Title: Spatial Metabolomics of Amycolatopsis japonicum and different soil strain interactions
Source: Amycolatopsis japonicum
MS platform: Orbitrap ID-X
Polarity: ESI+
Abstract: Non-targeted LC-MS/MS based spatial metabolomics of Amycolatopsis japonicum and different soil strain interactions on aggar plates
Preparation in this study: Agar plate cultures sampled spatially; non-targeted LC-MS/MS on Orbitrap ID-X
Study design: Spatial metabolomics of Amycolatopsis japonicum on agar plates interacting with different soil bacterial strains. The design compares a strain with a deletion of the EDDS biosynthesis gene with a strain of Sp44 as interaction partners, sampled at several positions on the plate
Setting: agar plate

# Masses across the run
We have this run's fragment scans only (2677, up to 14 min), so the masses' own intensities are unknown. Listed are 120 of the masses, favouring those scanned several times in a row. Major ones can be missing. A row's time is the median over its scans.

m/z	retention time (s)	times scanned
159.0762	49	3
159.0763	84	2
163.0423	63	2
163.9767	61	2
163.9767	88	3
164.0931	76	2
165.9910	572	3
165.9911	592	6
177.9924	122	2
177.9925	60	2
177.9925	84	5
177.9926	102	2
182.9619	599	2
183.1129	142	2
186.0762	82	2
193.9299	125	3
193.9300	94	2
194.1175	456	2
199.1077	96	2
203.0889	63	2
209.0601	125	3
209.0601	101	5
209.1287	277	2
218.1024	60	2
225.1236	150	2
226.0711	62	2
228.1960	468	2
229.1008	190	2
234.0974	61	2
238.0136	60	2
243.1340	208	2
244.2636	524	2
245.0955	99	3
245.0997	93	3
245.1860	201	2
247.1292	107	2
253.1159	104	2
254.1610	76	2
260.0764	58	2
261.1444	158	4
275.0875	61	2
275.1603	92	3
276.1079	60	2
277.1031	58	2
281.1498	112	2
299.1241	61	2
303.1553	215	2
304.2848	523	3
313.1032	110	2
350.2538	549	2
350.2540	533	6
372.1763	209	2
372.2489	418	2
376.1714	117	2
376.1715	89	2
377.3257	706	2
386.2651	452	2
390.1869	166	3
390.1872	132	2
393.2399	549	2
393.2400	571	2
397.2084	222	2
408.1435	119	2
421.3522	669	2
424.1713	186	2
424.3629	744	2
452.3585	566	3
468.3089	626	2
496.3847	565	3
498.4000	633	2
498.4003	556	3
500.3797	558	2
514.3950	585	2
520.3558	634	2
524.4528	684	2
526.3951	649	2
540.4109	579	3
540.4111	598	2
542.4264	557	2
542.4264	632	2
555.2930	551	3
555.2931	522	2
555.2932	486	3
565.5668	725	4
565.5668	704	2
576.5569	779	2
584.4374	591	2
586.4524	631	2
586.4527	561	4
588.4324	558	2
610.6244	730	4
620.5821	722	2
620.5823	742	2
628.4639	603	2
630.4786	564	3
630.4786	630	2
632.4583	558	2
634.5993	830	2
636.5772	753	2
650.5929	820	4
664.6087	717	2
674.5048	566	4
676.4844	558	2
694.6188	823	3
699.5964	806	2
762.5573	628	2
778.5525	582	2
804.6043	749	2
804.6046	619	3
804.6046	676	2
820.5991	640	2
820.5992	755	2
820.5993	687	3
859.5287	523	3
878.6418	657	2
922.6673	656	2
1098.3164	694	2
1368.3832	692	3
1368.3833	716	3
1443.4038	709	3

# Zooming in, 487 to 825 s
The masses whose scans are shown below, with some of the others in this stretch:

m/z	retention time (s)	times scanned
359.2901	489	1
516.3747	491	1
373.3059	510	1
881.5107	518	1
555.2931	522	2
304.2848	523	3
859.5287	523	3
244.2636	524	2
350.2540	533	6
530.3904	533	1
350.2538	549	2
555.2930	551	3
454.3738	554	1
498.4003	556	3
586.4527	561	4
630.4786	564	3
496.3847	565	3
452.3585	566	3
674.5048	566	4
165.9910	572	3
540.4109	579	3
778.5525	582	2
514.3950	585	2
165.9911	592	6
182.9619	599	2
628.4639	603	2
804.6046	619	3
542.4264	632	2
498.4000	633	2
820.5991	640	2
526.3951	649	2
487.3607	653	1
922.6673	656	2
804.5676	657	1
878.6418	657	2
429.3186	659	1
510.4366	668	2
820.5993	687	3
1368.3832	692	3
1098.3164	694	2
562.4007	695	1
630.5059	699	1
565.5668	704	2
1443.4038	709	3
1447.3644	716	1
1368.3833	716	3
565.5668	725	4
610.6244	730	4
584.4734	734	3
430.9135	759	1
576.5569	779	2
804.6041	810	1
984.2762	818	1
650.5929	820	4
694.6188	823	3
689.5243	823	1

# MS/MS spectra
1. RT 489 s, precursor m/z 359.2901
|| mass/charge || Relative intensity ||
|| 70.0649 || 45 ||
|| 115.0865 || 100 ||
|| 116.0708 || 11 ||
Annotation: Likely 3-hydroxytetradecanoyl ornithine, CCCCCCCCCCCC(O)CC(=O)NC(CCCN)C(=O)O or a close isomer (C19H38N2O4, [M+H]+). Likely class: Carboxylic acids and derivatives.
Fragment ions:
  70.0649 C4H8N+
  115.0865 C5H11N2O+
  116.0708 C5H10NO2+

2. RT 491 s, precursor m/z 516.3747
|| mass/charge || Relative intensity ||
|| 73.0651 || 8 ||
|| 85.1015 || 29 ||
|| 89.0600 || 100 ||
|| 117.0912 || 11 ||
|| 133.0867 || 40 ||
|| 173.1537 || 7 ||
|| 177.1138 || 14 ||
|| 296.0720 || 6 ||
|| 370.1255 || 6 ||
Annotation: C24H54NO10+; most likely C24H50O10 as [M+NH4]+. No structure assigned. Likely class: Organooxygen compounds.
Fragment ions:
  73.0651 C4H9O+
  85.1015 C6H13+
  89.0600 C4H9O2+
  117.0912 C6H13O2+
  173.1537 C10H21O2+
  177.1138 C11H15NO+•
Candidates for C24H50O10 [M+NH4]+, with the chance of each:
  CCCCCCOCCOCCOCCOCCOCCOCCOCCOCCOCCO: 0.47
  CCC(C)CCOCCOCCOCCOCCOCCOCCOCCOCCOCCO (in silico): 0.03
  not listed: 0.50

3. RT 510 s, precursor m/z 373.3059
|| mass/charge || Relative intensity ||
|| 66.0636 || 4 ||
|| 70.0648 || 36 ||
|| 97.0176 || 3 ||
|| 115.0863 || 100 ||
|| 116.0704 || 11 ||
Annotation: C20H41N2O4+; most likely C20H40N2O4 as [M+H]+. No structure assigned. Likely class: Carboxylic acids and derivatives.
Fragment ions:
  70.0648 C4H8N+
  115.0863 C5H11N2O+
  116.0704 C5H10NO2+

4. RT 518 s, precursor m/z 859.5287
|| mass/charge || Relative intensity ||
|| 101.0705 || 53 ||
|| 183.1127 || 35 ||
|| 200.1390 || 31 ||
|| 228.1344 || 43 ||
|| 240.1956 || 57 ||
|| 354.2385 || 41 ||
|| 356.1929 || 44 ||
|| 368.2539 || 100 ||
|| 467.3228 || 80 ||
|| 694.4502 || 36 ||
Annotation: C43H71N8O10+; most likely C43H70N8O10 as [M+H]+. No structure assigned.
Fragment ions:
  101.0705 C4H9N2O+
  183.1127 C9H15N2O2+
  200.1390 C9H18N3O2+
  228.1344 C10H18N3O3+
  240.1956 C14H26NO2+
  356.1929 C15H26N5O5+

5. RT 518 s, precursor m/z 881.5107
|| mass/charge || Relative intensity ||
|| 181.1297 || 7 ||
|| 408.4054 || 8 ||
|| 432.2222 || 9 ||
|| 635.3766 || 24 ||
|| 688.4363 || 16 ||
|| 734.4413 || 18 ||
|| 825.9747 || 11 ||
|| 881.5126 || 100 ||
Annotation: C43H70N8NaO10+; most likely C43H70N8O10 as [M+Na]+. No structure assigned. This ion alone may not settle the call.
Fragment ions:
  181.1297 C5H17N4O3+
  408.4054 C24H50N5+
  881.5126 precursor

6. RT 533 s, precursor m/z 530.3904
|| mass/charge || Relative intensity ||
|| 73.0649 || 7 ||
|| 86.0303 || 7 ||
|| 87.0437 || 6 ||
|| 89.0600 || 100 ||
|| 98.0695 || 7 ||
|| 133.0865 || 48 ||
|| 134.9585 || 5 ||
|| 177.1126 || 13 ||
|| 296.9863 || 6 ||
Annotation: C25H56NO10+; most likely C25H52O10 as [M+NH4]+. No structure assigned. Likely class: Glycerolipids.
Fragment ions:
  73.0649 C4H9O+
  87.0437 C4H7O2+
  89.0600 C4H9O2+
  133.0865 C6H13O3+
  177.1126 C8H17O4+
Candidates for C25H52O10 [M+NH4]+, with the chance of each:
  CCCCCCCCOCC(O)COCCOCCOCCOCCOCCOCCOCCO (in silico): 0.06
  CCCCC(CC)COCC(O)COCCOCCOCCOCCOCCOCCOCCO (in silico): 0.04
  not listed: 0.90

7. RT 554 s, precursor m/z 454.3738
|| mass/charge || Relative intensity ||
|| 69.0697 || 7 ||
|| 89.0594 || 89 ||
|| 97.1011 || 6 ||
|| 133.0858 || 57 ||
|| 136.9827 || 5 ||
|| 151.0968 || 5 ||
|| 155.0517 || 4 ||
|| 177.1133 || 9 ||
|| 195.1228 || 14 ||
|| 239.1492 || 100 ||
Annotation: [M+NH4]+ of C23H48O7; a weak lead is CCCCCCCCCCCOCCOCCOCCOCCOCCOCCO or something close to it.
Fragment ions:
  69.0697 C5H9+
  89.0594 C4H9O2+
  97.1011 C7H13+
  133.0858 C6H13O3+
  151.0968 C6H15O4+
  195.1228 C8H19O5+
  239.1492 C10H23O6+

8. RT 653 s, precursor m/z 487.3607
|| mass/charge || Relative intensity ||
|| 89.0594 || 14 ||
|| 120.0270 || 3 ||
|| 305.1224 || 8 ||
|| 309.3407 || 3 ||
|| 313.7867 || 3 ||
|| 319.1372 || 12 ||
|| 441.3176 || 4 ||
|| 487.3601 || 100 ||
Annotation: The ion is C25H52NaO7+. This ion alone may not settle the call.

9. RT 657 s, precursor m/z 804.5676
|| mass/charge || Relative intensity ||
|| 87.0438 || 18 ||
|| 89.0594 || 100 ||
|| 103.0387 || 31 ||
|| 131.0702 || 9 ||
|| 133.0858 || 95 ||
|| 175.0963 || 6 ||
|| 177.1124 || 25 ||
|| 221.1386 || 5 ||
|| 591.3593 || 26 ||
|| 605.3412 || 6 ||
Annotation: Fragments with one fitting formula: 133.0858 C6H13O3+, 131.0702 C6H11O3+, 103.0387 C4H7O3+, 89.0594 C4H9O2+, 87.0438 C4H7O2+.

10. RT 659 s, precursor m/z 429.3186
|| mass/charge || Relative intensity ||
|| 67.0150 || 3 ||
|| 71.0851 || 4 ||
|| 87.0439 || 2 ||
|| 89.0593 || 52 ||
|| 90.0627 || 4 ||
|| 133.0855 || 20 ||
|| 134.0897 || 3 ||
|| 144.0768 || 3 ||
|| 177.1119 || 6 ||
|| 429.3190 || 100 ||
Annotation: [M+Na]+ of C22H46O6; a weak lead is Laureth-5, CCCCCCCCCCCCOCCOCCOCCOCCOCCO or something close to it.
Fragment ions:
  67.0150 C2H4NaO+
  71.0851 C5H11+
  87.0439 C4H7O2+
  429.3190 precursor

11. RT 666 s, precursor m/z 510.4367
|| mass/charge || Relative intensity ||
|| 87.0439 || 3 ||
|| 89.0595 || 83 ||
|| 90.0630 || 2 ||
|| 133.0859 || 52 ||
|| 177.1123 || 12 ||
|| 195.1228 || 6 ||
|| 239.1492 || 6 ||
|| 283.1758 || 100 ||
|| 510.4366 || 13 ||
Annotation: C27H60NO7+; most likely C27H56O7 as [M+NH4]+. No structure assigned.
Fragment ions:
  195.1228 C8H19O5+
  239.1492 C10H23O6+
  510.4366 precursor
Candidates for C27H56O7 [M+NH4]+, with the chance of each:
  CCCCCCCCCCCCCCCOCCOCCOCCOCCOCCOCCO: 0.36
  CCCCCCCCCCCCCC(C)OCCOCCOCCOCCOCCOCCO (in silico): 0.07
  not listed: 0.57

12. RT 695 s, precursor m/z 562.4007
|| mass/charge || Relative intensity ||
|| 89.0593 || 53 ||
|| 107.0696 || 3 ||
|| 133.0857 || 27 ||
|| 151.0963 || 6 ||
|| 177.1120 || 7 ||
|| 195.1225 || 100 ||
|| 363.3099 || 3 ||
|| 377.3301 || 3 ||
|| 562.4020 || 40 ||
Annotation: Fragments with one fitting formula: 151.0963 C6H15O4+, 133.0857 C6H13O3+, 89.0593 C4H9O2+.

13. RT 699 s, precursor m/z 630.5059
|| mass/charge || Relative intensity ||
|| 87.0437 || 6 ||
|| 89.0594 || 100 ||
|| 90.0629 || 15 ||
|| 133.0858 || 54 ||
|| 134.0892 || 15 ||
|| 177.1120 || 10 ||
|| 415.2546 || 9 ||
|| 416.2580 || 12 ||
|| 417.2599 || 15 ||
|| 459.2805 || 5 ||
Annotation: Tentative composition C32H70NO10+. The selected precursor is its M+2 isotope peak.

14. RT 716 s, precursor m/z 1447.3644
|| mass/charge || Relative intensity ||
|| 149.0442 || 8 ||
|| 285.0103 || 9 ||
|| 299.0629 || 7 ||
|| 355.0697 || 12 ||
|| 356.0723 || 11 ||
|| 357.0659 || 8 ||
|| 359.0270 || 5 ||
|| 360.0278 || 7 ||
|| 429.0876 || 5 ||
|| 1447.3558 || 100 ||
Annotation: Likely siloxane background ion.

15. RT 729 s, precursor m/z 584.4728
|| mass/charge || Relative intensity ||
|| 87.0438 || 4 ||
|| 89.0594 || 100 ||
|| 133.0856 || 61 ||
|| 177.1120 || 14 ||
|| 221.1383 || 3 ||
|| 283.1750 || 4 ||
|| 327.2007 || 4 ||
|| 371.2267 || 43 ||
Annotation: [M+NH4]+ of C30H62O9; a weak lead is CCCCCCCCCCCCCCOCCOCCOCCOCCOCCOCCOCCOCCO or something close to it. Likely class: Organooxygen compounds.
Fragment ions:
  87.0438 C4H7O2+
  89.0594 C4H9O2+
  133.0856 C6H13O3+
  177.1120 C8H17O4+
  371.2267 C16H35O9+

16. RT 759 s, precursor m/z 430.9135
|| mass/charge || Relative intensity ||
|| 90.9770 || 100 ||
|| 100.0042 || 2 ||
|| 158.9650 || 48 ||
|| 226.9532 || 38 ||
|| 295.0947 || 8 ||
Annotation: Likely salt cluster ion.

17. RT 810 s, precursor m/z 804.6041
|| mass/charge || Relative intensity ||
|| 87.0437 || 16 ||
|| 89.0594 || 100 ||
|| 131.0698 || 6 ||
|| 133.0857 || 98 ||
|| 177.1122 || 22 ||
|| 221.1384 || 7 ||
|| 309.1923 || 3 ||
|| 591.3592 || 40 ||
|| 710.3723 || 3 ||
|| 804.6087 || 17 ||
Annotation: Tentative composition C40H86NO14+. Likely class: Organooxygen compounds.
Fragment ions:
  87.0437 C4H7O2+
  89.0594 C4H9O2+
  131.0698 C6H11O3+
  133.0857 C6H13O3+
  177.1122 C8H17O4+
  221.1384 C10H21O5+
  591.3592 C26H55O14+
  804.6087 precursor
Candidates for C40H82O14 [M+NH4]+, with the chance of each:
  CCCCCCCCCCCCCCOCCOCCOCCOCCOCCOCCOCCOCCOCCOCCOCCOCCOCCO: 0.42
  not listed: 0.58

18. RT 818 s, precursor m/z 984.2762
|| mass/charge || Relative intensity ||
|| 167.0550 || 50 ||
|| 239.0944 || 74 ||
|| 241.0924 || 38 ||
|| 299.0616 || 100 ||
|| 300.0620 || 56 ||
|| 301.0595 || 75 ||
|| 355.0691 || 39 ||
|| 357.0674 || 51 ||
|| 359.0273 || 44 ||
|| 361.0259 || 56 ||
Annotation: Likely siloxane background ion. This scan alone may not settle the call.

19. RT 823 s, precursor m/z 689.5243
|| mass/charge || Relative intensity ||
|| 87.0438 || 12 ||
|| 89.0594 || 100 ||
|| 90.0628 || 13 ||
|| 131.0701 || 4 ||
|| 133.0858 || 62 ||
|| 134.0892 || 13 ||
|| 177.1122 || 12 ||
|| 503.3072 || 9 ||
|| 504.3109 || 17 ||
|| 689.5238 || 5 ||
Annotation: C34H74NO12+; most likely C34H70O12 as [M+NH4]+. No structure assigned. Likely class: Organooxygen compounds. The selected precursor is its M+1 isotope peak.

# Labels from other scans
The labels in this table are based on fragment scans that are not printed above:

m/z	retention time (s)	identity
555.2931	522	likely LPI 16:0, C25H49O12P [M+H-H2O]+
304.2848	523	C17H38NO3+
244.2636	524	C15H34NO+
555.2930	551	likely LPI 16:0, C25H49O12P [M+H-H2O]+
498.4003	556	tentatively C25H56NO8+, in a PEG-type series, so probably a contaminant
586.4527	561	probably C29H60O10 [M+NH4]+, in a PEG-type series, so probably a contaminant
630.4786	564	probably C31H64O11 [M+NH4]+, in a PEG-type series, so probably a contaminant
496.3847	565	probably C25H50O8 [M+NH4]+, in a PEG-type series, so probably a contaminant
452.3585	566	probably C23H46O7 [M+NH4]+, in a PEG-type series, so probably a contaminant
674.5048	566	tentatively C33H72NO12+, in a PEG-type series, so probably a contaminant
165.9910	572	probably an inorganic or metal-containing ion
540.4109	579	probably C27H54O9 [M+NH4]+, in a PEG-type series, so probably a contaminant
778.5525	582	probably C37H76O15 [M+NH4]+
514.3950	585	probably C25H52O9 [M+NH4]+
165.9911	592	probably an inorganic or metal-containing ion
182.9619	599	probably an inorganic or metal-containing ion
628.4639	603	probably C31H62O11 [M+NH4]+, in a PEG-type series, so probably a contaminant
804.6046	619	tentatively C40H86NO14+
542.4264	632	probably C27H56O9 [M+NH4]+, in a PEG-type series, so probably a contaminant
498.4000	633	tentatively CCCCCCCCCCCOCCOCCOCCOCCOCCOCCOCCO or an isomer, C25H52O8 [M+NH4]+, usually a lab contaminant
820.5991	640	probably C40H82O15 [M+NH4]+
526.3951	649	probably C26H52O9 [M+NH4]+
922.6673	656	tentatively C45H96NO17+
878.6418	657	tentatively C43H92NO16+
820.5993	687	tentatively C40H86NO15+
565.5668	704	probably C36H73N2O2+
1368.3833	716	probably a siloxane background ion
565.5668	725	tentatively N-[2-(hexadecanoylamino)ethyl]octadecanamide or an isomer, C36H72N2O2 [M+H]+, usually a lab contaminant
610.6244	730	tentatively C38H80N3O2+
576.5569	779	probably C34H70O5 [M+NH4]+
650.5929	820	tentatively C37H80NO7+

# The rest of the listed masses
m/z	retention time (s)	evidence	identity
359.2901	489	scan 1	likely 3-hydroxytetradecanoyl ornithine or an isomer, C19H38N2O4 [M+H]+
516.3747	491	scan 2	probably C24H50O10 [M+NH4]+
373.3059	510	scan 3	probably C20H40N2O4 [M+H]+
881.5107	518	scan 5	probably C43H70N8O10 [M+Na]+
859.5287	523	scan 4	probably C43H70N8O10 [M+H]+
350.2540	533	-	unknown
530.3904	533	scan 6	probably C25H52O10 [M+NH4]+
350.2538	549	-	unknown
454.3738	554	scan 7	tentatively CCCCCCCCCCCOCCOCCOCCOCCOCCOCCO or an isomer, C23H48O7 [M+NH4]+, usually a lab contaminant
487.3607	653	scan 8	probably C25H52NaO7+
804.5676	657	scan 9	unknown
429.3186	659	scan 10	tentatively Laureth-5 or an isomer, C22H46O6 [M+Na]+, usually a lab contaminant
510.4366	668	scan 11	probably C27H56O7 [M+NH4]+, in a PEG-type series, so probably a contaminant
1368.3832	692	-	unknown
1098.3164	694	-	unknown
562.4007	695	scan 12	unknown
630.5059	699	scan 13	perhaps an isotope peak of C32H70NO10+
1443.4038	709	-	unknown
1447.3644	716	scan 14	probably a siloxane background ion
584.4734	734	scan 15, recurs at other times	tentatively CCCCCCCCCCCCCCOCCOCCOCCOCCOCCOCCOCCOCCO or an isomer, C30H62O9 [M+NH4]+, usually a lab contaminant (perhaps background, or a peak's tail)
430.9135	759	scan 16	probably a salt cluster ion
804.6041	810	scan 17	tentatively C40H86NO14+
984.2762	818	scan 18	probably a siloxane background ion
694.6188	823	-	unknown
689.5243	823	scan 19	perhaps an isotope peak of C34H74NO12+